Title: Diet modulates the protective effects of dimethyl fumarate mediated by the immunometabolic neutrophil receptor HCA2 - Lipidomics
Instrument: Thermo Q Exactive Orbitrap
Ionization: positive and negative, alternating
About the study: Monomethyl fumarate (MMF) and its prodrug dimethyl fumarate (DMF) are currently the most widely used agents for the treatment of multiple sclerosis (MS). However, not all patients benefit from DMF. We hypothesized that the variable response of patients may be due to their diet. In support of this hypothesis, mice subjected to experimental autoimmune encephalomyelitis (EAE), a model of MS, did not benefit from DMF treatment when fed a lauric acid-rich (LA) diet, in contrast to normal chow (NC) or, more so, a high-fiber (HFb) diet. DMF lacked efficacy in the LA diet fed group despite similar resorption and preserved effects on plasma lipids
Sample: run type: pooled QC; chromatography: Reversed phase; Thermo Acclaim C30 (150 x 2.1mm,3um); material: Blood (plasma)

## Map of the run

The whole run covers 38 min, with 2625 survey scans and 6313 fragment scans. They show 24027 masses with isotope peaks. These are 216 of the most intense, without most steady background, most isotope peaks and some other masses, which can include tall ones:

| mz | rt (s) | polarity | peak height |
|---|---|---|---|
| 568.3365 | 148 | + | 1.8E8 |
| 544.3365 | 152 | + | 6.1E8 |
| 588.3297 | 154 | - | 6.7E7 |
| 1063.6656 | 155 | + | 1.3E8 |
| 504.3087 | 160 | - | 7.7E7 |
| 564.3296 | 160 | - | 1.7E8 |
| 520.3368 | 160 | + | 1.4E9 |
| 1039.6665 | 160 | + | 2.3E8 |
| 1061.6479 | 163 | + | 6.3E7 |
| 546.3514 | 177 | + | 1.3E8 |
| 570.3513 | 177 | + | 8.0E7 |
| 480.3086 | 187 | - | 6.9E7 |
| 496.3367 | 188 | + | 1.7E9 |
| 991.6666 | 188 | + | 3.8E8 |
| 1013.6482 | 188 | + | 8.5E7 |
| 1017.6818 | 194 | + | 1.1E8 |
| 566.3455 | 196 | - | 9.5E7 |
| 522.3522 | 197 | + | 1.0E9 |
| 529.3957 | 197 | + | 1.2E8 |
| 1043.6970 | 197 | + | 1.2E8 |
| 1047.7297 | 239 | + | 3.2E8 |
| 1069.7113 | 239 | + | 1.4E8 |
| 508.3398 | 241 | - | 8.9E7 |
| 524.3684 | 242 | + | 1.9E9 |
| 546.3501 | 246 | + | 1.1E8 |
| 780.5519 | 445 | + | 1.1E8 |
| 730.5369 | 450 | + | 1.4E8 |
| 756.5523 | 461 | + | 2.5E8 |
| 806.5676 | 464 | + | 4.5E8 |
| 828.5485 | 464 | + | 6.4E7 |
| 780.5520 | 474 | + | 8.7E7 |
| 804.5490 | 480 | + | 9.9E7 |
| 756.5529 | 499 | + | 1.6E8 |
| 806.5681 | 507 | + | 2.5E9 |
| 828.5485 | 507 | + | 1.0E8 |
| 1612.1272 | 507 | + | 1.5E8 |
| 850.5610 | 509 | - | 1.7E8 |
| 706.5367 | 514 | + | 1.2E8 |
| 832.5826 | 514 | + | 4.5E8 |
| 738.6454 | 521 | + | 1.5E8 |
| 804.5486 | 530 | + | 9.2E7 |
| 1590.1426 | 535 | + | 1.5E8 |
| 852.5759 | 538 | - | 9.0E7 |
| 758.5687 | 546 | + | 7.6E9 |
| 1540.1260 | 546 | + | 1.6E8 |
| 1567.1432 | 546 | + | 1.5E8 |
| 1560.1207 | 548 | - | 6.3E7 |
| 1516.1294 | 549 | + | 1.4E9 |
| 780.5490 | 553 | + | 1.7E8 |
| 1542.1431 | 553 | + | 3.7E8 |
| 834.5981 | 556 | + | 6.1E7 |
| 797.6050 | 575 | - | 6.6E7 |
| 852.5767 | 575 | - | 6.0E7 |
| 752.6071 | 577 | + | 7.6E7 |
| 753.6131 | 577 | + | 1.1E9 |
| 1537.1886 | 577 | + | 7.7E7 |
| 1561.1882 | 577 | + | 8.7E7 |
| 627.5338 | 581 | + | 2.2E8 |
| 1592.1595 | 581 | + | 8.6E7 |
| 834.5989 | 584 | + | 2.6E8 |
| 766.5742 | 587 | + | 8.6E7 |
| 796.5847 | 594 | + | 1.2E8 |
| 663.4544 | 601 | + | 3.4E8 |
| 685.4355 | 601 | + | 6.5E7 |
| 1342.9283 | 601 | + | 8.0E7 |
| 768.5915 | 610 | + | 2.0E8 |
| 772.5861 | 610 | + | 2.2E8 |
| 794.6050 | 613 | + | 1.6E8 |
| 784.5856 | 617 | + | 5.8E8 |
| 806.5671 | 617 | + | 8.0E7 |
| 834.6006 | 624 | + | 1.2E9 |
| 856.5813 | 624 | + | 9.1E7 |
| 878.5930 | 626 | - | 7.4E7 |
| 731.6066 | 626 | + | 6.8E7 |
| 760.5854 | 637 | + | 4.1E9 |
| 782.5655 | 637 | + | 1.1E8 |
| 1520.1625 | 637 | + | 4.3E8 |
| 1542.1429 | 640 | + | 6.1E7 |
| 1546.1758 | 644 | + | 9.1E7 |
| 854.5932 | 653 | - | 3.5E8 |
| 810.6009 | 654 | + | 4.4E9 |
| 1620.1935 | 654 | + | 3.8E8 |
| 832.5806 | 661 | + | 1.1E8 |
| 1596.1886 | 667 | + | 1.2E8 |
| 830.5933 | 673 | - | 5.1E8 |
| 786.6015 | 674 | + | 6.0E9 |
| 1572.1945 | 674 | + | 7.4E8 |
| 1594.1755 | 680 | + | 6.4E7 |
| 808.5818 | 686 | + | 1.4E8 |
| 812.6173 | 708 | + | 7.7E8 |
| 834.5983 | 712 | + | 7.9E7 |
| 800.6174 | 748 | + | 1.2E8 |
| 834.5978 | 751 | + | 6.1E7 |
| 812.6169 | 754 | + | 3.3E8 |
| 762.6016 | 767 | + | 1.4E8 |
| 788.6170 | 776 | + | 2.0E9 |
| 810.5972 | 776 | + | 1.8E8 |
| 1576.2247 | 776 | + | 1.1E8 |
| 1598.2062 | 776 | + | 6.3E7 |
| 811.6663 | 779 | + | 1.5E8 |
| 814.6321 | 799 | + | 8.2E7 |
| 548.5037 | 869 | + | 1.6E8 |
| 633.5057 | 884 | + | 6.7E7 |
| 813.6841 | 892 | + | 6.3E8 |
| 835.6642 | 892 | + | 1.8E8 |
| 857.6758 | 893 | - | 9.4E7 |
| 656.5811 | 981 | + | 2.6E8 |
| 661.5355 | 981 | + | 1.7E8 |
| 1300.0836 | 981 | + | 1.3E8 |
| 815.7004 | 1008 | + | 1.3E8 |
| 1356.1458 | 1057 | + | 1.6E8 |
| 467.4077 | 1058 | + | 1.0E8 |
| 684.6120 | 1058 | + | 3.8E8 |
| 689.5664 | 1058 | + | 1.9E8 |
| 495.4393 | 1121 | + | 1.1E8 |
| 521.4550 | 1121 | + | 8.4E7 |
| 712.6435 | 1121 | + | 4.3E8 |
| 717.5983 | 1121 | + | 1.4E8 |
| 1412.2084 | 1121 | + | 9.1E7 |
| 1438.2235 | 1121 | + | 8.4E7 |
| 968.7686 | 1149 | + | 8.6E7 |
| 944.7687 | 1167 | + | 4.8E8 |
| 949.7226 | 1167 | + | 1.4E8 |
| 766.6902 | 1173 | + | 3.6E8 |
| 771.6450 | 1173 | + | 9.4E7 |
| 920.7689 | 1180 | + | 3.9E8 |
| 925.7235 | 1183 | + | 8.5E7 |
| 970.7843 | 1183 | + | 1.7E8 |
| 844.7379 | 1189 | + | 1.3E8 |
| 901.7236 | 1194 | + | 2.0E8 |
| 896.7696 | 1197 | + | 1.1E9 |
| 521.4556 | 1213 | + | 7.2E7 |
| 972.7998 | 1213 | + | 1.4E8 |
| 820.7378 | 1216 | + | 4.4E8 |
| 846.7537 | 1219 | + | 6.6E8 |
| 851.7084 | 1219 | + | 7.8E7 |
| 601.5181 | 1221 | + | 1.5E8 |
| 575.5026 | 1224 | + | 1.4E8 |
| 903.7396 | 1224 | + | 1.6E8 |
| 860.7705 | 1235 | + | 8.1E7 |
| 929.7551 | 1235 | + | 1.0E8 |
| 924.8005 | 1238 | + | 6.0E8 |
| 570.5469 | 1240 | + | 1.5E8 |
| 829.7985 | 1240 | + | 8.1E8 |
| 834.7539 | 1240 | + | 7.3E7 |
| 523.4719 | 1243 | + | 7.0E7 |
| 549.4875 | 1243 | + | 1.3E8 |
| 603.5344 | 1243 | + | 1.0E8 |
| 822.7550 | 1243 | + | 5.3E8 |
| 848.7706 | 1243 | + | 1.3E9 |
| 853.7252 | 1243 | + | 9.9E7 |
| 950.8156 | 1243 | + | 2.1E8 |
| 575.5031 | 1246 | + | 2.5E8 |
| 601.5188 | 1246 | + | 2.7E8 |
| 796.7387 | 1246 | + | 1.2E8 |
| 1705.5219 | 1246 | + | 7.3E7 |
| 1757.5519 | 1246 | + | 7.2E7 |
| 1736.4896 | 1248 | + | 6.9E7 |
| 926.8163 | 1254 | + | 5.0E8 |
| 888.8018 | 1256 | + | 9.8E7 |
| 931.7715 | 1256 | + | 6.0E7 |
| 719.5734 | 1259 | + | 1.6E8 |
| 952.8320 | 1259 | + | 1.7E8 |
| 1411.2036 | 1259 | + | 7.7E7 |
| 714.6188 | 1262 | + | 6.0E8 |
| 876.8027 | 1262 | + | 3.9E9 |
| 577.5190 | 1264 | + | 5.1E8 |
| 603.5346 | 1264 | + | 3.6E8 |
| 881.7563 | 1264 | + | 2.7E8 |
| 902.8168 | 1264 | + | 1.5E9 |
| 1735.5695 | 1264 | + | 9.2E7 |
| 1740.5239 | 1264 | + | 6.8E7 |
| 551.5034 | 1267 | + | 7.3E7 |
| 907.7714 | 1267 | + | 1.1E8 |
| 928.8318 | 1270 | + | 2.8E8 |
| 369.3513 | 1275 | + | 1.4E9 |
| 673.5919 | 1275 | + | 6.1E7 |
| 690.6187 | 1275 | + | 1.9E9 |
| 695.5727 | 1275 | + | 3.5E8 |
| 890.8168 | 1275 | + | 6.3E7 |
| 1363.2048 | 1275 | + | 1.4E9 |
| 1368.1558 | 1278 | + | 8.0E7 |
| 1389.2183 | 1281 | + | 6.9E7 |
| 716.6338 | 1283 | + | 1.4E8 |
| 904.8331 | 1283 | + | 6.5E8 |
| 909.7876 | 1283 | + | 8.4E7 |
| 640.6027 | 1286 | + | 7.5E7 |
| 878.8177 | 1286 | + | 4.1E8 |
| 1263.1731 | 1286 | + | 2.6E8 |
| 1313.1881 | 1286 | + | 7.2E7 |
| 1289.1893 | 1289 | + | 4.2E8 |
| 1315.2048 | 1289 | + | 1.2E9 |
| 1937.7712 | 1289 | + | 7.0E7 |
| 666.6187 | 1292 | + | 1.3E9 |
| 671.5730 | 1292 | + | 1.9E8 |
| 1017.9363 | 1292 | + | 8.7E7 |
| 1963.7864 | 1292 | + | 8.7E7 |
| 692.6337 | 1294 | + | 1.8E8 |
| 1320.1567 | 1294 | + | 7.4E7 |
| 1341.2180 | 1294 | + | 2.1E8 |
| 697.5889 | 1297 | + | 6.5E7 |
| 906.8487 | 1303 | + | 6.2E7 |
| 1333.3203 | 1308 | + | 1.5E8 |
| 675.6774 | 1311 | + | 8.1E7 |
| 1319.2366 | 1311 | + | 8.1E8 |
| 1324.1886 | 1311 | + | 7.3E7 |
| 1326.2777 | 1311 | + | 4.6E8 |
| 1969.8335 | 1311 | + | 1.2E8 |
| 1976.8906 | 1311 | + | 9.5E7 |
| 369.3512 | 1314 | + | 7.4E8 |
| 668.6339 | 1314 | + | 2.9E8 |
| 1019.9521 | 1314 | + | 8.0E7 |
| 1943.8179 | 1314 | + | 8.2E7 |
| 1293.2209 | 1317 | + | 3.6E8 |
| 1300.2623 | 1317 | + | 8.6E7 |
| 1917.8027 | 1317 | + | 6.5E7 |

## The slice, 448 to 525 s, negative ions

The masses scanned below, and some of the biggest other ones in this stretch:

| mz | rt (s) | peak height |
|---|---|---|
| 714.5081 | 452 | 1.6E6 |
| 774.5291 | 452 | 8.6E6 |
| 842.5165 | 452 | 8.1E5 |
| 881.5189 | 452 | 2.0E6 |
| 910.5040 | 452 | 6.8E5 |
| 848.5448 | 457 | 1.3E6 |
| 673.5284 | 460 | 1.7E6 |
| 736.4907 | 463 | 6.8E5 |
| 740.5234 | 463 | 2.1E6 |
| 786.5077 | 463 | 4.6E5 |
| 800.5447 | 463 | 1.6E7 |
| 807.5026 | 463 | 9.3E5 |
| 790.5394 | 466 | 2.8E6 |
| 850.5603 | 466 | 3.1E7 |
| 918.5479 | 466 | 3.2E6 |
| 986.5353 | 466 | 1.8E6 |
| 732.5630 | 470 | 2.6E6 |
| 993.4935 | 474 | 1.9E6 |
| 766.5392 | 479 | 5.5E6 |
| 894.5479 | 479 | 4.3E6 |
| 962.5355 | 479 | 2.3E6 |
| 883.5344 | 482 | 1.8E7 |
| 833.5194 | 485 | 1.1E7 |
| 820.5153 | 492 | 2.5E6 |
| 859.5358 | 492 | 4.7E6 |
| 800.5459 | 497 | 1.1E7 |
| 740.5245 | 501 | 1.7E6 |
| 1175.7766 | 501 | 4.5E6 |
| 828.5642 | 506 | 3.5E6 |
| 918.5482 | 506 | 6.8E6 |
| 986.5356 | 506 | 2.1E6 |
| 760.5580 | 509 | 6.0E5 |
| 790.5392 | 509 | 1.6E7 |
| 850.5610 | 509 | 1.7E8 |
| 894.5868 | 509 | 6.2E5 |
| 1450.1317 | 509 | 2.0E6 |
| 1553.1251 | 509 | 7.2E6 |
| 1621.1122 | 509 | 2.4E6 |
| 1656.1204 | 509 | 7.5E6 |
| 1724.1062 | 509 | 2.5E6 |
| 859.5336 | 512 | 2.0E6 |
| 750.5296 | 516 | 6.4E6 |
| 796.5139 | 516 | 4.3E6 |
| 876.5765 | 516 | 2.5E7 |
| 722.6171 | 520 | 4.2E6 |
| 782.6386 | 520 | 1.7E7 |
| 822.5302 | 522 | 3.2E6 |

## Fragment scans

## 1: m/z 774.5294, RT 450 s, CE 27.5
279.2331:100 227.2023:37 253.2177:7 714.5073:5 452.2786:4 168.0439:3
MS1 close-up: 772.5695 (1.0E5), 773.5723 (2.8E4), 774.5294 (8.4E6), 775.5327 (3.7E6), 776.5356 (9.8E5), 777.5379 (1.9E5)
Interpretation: Fragments are those of a phosphatidylcholine. Mass fits PC 14:0_18:2, C40H76NO8P, as [M+HCOO]-.
Assigned peaks:
- 227.2023 = C14H27O2-
- 253.2177 = C16H29O2-
- 279.2331 = C18H31O2-
- 452.2786 = C21H43NO7P-
- 714.5073 = C39H73NO8P-

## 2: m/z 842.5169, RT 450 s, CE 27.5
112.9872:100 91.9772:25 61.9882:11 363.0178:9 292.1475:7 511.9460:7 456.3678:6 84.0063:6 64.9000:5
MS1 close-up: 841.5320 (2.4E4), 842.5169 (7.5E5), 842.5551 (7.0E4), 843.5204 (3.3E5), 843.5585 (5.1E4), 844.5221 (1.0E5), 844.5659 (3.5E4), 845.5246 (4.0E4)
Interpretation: Appears at about the same time as scan 1, and together they fit one molecule, C40H76NO8P, as [M+HCOO]- there and [M+HCOO+HCOONa]- here. That would make the ion C42H78NNaO12P-.
Assigned peaks:
- 84.0063 = CH3NNaO2-

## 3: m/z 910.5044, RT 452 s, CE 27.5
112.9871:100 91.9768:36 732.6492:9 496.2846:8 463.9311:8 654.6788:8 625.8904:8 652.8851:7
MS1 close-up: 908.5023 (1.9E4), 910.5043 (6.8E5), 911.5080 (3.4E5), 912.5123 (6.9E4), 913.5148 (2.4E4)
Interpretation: A weak lead: PE 38:5;O2, C43H76NO10P, [M+CF3COO]-. This ion alone may not settle the call. (p = 0.57)

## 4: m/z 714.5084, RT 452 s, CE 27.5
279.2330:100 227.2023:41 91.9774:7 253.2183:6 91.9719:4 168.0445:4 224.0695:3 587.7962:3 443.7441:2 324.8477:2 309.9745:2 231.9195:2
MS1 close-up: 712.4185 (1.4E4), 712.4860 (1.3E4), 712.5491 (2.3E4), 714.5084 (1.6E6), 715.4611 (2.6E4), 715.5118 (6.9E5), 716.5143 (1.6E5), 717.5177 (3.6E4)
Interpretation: Likely formula C39H74NO8P ([M-H]-, ion C39H73NO8P-). (p = 0.97).
Possible structures for C39H74NO8P [M-H]- (probability):
- CCCCCC=CCC=CCCCCCCCC(=O)OC(COC(=O)CCCCCCCCCCCCC)COP(=O)(O)OCCN(C)C 0.26
- CCCCCC=CCC=CCCCCCCCC(=O)OCC(COP(=O)(O)OCCN(C)C)OC(=O)CCCCCCCCCCCCC 0.22
- something else 0.52
Assigned peaks:
- 227.2023 = C14H27O2-
- 253.2183 = C16H29O2-
- 279.2330 = C18H31O2-

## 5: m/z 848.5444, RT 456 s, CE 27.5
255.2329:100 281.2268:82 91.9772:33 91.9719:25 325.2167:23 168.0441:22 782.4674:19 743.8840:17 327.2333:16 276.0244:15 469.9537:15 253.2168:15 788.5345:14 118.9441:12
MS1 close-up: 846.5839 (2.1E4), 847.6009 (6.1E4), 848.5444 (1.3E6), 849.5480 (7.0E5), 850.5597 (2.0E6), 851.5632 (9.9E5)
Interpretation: Probably PC 38:7, C46H78NO8P, as [M+HCOO]-. (p = 0.78).
Assigned peaks:
- 168.0441 = C4H11NO4P-
- 253.2168 = C16H29O2-
- 255.2329 = C16H31O2-

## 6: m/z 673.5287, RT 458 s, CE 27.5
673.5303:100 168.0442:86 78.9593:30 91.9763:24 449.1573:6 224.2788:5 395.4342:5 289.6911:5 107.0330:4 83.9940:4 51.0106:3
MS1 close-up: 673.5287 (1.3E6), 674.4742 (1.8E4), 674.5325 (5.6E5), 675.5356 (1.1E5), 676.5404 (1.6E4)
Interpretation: Likely formula C37H75N2O6P ([M-H]-, ion C37H74N2O6P-). (p = 0.82).
Assigned peaks:
- 78.9593 = O3P-
- 168.0442 = C4H11NO4P-
- 673.5303 = C37H74N2O6P- (precursor)

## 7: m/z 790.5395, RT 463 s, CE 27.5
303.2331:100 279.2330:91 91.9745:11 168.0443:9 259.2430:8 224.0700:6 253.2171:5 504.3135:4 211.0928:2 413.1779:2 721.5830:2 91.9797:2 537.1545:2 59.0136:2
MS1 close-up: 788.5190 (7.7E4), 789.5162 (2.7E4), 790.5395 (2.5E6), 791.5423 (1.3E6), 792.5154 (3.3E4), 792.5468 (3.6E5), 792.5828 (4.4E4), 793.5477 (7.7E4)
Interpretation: Likely formula C45H78NO8P ([M-H]-, ion C45H77NO8P-). (p = 0.98). Likely class: Glycerophospholipids.
Assigned peaks:
- 168.0443 = C4H11NO4P-
- 224.0700 = C7H15NO5P-
- 253.2171 = C16H29O2-
- 259.2430 = C19H31-
- 279.2330 = C18H31O2-
- 303.2331 = C20H31O2-
- 504.3135 = C25H47NO7P-

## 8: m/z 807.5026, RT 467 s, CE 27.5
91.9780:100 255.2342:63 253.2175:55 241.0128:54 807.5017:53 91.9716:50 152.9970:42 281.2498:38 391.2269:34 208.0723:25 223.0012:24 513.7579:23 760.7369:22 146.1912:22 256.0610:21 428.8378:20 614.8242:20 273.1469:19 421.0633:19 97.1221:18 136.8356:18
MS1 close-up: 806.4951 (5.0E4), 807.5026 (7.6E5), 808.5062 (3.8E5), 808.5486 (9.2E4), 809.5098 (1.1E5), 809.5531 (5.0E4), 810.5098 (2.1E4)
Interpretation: The fragments point to phosphatidylinositol: PI 16:0_16:1, C41H77O13P, [M-H]-.
Assigned peaks:
- 152.9970 = C3H6O5P-
- 223.0012 = C6H8O7P-
- 241.0128 = C6H10O8P-
- 253.2175 = C16H29O2-
- 255.2342 = C16H31O2-
- 273.1469 = C10H26O6P-
- 281.2498 = C18H33O2-
- 807.5017 = C41H76O13P- (precursor)

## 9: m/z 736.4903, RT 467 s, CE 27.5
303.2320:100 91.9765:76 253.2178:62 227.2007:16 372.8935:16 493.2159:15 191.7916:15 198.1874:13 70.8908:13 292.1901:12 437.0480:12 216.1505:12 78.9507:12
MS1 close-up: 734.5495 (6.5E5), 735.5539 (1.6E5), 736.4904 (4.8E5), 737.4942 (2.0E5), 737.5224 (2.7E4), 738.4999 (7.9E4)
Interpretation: Likely formula C41H72NO8P ([M-H]-, ion C41H71NO8P-). (p = 1.00).
Assigned peaks:
- 198.1874 = C12H24NO-
- 227.2007 = C14H27O2-
- 253.2178 = C16H29O2-
- 303.2320 = C20H31O2-

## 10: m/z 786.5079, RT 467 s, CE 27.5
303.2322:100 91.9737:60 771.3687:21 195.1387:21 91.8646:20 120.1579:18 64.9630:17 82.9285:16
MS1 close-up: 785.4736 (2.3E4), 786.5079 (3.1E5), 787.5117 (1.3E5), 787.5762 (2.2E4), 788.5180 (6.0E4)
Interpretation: Probably PE 40:8, C45H74NO8P, as [M-H]-.

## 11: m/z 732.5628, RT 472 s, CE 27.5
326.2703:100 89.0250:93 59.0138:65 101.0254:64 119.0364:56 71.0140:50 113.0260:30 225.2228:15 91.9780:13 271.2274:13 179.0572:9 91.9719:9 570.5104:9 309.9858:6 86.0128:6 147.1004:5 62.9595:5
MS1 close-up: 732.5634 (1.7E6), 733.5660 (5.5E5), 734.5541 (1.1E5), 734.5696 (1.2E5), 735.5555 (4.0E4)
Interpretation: [M-H]- of HexCer 34:0;O4, C40H79NO10. (p = 0.90).
Assigned peaks:
- 59.0138 = C2H3O2-
- 71.0140 = C3H3O2-
- 89.0250 = C3H5O3-
- 101.0254 = C4H5O3-
- 113.0260 = C5H5O3-
- 119.0364 = C4H7O4-
- 179.0572 = C6H11O6-
- 225.2228 = C15H29O-
- 271.2274 = C16H31O3-
- 326.2703 = C19H36NO3-
- 570.5104 = C34H68NO5-

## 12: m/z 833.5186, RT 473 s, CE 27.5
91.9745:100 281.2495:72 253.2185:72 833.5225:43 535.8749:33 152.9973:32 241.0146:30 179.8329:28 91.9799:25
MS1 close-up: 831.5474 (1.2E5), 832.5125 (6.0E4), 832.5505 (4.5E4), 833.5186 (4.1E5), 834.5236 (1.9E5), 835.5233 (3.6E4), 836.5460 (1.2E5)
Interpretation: Lipid: PI 16:1_18:1 (C43H79O13P, [M-H]-).
Assigned peaks:
- 152.9973 = C3H6O5P-
- 253.2185 = C16H29O2-
- 281.2495 = C18H33O2-
- 833.5225 = C43H78O13P- (precursor)

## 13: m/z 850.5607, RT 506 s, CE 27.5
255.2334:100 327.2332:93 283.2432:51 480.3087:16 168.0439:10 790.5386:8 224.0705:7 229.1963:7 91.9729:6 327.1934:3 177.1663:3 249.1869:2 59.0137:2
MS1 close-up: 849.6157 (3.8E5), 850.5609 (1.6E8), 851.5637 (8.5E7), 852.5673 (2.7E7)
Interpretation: [M+HCOO]- of PC 16:0_22:6, C46H80NO8P (rule-based lipid annotation). Chain lengths come from the fragments; sn-positions and double-bond positions are open.
Assigned peaks:
- 168.0439 = C4H11NO4P-
- 224.0705 = C7H15NO5P-
- 229.1963 = C17H25-
- 255.2334 = C16H31O2-
- 283.2432 = C21H31-
- 480.3087 = C23H47NO7P-
- 790.5386 = C45H77NO8P-

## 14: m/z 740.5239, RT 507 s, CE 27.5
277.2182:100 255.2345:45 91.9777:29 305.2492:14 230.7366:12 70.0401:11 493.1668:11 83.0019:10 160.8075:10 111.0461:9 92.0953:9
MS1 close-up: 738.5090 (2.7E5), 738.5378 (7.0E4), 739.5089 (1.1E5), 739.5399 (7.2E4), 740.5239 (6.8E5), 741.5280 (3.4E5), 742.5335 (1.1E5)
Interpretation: Likely formula C41H76NO8P ([M-H]-, ion C41H75NO8P-). (p = 0.94). Likely class: Glycerophospholipids.
Possible structures for C41H76NO8P [M-H]- (probability):
- CCCCCC=CCC=CCC=CCCCCC(=O)OCC(COP(=O)(O)OCCN(C)C)OC(=O)CCCCCCCCCCCCCCC 0.22
- CCCCCC=CCC=CCC=CCCCCC(=O)OC(COC(=O)CCCCCCCCCCCCCCC)COP(=O)(O)OCCN(C)C 0.17
- something else 0.61
Assigned peaks:
- 111.0461 = C6H7O2-
- 255.2345 = C16H31O2-
- 277.2182 = C18H29O2-
- 305.2492 = C20H33O2-

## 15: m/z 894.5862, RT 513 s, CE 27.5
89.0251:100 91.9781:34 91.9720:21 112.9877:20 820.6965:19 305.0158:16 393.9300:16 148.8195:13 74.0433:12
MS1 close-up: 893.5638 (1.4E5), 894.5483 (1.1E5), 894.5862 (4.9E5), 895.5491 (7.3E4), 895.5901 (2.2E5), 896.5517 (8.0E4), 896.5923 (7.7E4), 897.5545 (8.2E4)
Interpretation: Best ion formula, uncertain: C49H85NO11P-. This ion alone may not settle the call.

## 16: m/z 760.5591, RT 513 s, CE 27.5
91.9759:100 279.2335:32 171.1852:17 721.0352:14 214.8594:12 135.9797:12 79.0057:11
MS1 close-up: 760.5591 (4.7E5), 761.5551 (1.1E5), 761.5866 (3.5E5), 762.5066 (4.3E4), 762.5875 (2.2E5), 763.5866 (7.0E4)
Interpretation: Best ion formula, uncertain: C41H78NO11-. This ion alone may not settle the call. (p = 0.71).
Assigned peaks:
- 279.2335 = C18H31O2-

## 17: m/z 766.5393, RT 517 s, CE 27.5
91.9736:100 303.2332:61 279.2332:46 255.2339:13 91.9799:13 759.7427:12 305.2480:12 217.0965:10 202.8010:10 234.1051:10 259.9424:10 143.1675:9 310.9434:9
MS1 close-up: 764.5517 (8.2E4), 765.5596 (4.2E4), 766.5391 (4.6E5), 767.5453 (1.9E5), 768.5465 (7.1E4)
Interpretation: Ion formula C43H77NO8P-; adduct and structure open. (p = 0.98).
Assigned peaks:
- 255.2339 = C16H31O2-
- 279.2332 = C18H31O2-
- 303.2332 = C20H31O2-
- 305.2480 = C20H33O2-

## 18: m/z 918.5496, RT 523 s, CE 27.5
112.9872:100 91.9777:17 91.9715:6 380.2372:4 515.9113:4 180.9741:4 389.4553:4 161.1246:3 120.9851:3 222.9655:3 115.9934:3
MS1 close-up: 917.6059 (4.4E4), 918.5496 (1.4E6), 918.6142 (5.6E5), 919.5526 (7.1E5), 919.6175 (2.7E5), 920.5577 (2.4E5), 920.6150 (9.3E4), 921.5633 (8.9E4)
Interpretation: This mass peaks at the same time as that of scan 13, and the two masses fit one molecule, C46H80NO8P, as [M+HCOO]- there and [M+HCOO+HCOONa]- here. That would make the ion C48H82NNaO12P-.

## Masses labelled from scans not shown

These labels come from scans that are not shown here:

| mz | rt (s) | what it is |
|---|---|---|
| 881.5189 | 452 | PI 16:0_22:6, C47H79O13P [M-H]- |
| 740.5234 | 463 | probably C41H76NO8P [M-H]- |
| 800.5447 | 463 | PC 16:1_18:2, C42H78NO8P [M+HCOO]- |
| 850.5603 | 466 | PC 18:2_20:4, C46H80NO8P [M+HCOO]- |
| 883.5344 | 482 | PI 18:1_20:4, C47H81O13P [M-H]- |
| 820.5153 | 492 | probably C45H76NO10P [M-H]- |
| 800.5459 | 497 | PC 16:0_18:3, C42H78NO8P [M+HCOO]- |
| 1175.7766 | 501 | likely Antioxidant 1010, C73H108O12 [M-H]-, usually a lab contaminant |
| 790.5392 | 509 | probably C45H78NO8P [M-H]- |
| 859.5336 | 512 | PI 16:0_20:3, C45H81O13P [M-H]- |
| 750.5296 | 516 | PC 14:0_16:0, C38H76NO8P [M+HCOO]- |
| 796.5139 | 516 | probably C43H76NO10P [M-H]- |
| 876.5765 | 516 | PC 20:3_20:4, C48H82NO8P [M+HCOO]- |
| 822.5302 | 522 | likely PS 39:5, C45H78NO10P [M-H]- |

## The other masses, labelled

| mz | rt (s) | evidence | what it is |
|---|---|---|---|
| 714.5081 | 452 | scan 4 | probably C39H74NO8P [M-H]- |
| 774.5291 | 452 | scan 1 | PC 14:0_18:2, C40H76NO8P [M+HCOO]- |
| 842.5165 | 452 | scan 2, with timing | probably [M+HCOO+HCOONa]- of the molecule that gives 774.5291 (PC 14:0_18:2) |
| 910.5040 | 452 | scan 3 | tentatively PE 38:5;O2, C43H76NO10P [M+CF3COO]- |
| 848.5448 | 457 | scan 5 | likely PC 38:7, C46H78NO8P [M+HCOO]- |
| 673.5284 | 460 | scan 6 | probably C37H75N2O6P [M-H]- |
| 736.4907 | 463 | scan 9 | probably C41H72NO8P [M-H]- |
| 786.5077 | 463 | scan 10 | likely PE 40:8, C45H74NO8P [M-H]- |
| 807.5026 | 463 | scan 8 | PI 16:0_16:1, C41H77O13P [M-H]- |
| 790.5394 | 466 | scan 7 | probably C45H78NO8P [M-H]- |
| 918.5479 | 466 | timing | probably [M+HCOO+HCOONa]- of the molecule that gives 850.5603 (PC 18:2_20:4) |
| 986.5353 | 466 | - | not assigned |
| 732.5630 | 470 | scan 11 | HexCer 34:0;O4, C40H79NO10 [M-H]- |
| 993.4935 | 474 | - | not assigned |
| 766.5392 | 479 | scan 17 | C43H77NO8P- |
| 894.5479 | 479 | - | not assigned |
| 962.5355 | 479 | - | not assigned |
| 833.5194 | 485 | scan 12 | PI 16:1_18:1, C43H79O13P [M-H]- |
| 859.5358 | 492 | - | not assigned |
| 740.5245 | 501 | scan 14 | probably C41H76NO8P [M-H]- |
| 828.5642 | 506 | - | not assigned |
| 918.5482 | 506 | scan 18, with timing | probably [M+HCOO+HCOONa]- of the molecule that gives 850.5610 (PC 16:0_22:6) |
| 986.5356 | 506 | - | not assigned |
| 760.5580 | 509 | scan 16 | tentatively C41H78NO11- |
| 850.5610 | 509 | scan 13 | PC 16:0_22:6, C46H80NO8P [M+HCOO]- |
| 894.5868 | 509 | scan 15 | tentatively C49H85NO11P- |
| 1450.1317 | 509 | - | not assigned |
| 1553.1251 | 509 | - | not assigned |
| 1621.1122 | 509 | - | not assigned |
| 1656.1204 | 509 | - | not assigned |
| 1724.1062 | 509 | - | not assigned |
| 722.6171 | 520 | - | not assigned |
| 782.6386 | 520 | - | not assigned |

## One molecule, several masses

- At 452 s, 2 masses probably come from one molecule, PC 14:0_18:2 (C40H76NO8P): 774.5291 [M+HCOO]- and 842.5165 [M+HCOO+HCOONa]-.
- At 466 s, 2 masses probably come from one molecule, PC 18:2_20:4 (C46H80NO8P): 850.5603 [M+HCOO]- and 918.5479 [M+HCOO+HCOONa]-.
- At 509 s, 2 masses probably come from one molecule, PC 16:0_22:6 (C46H80NO8P): 850.5610 [M+HCOO]- and 918.5482 [M+HCOO+HCOONa]-.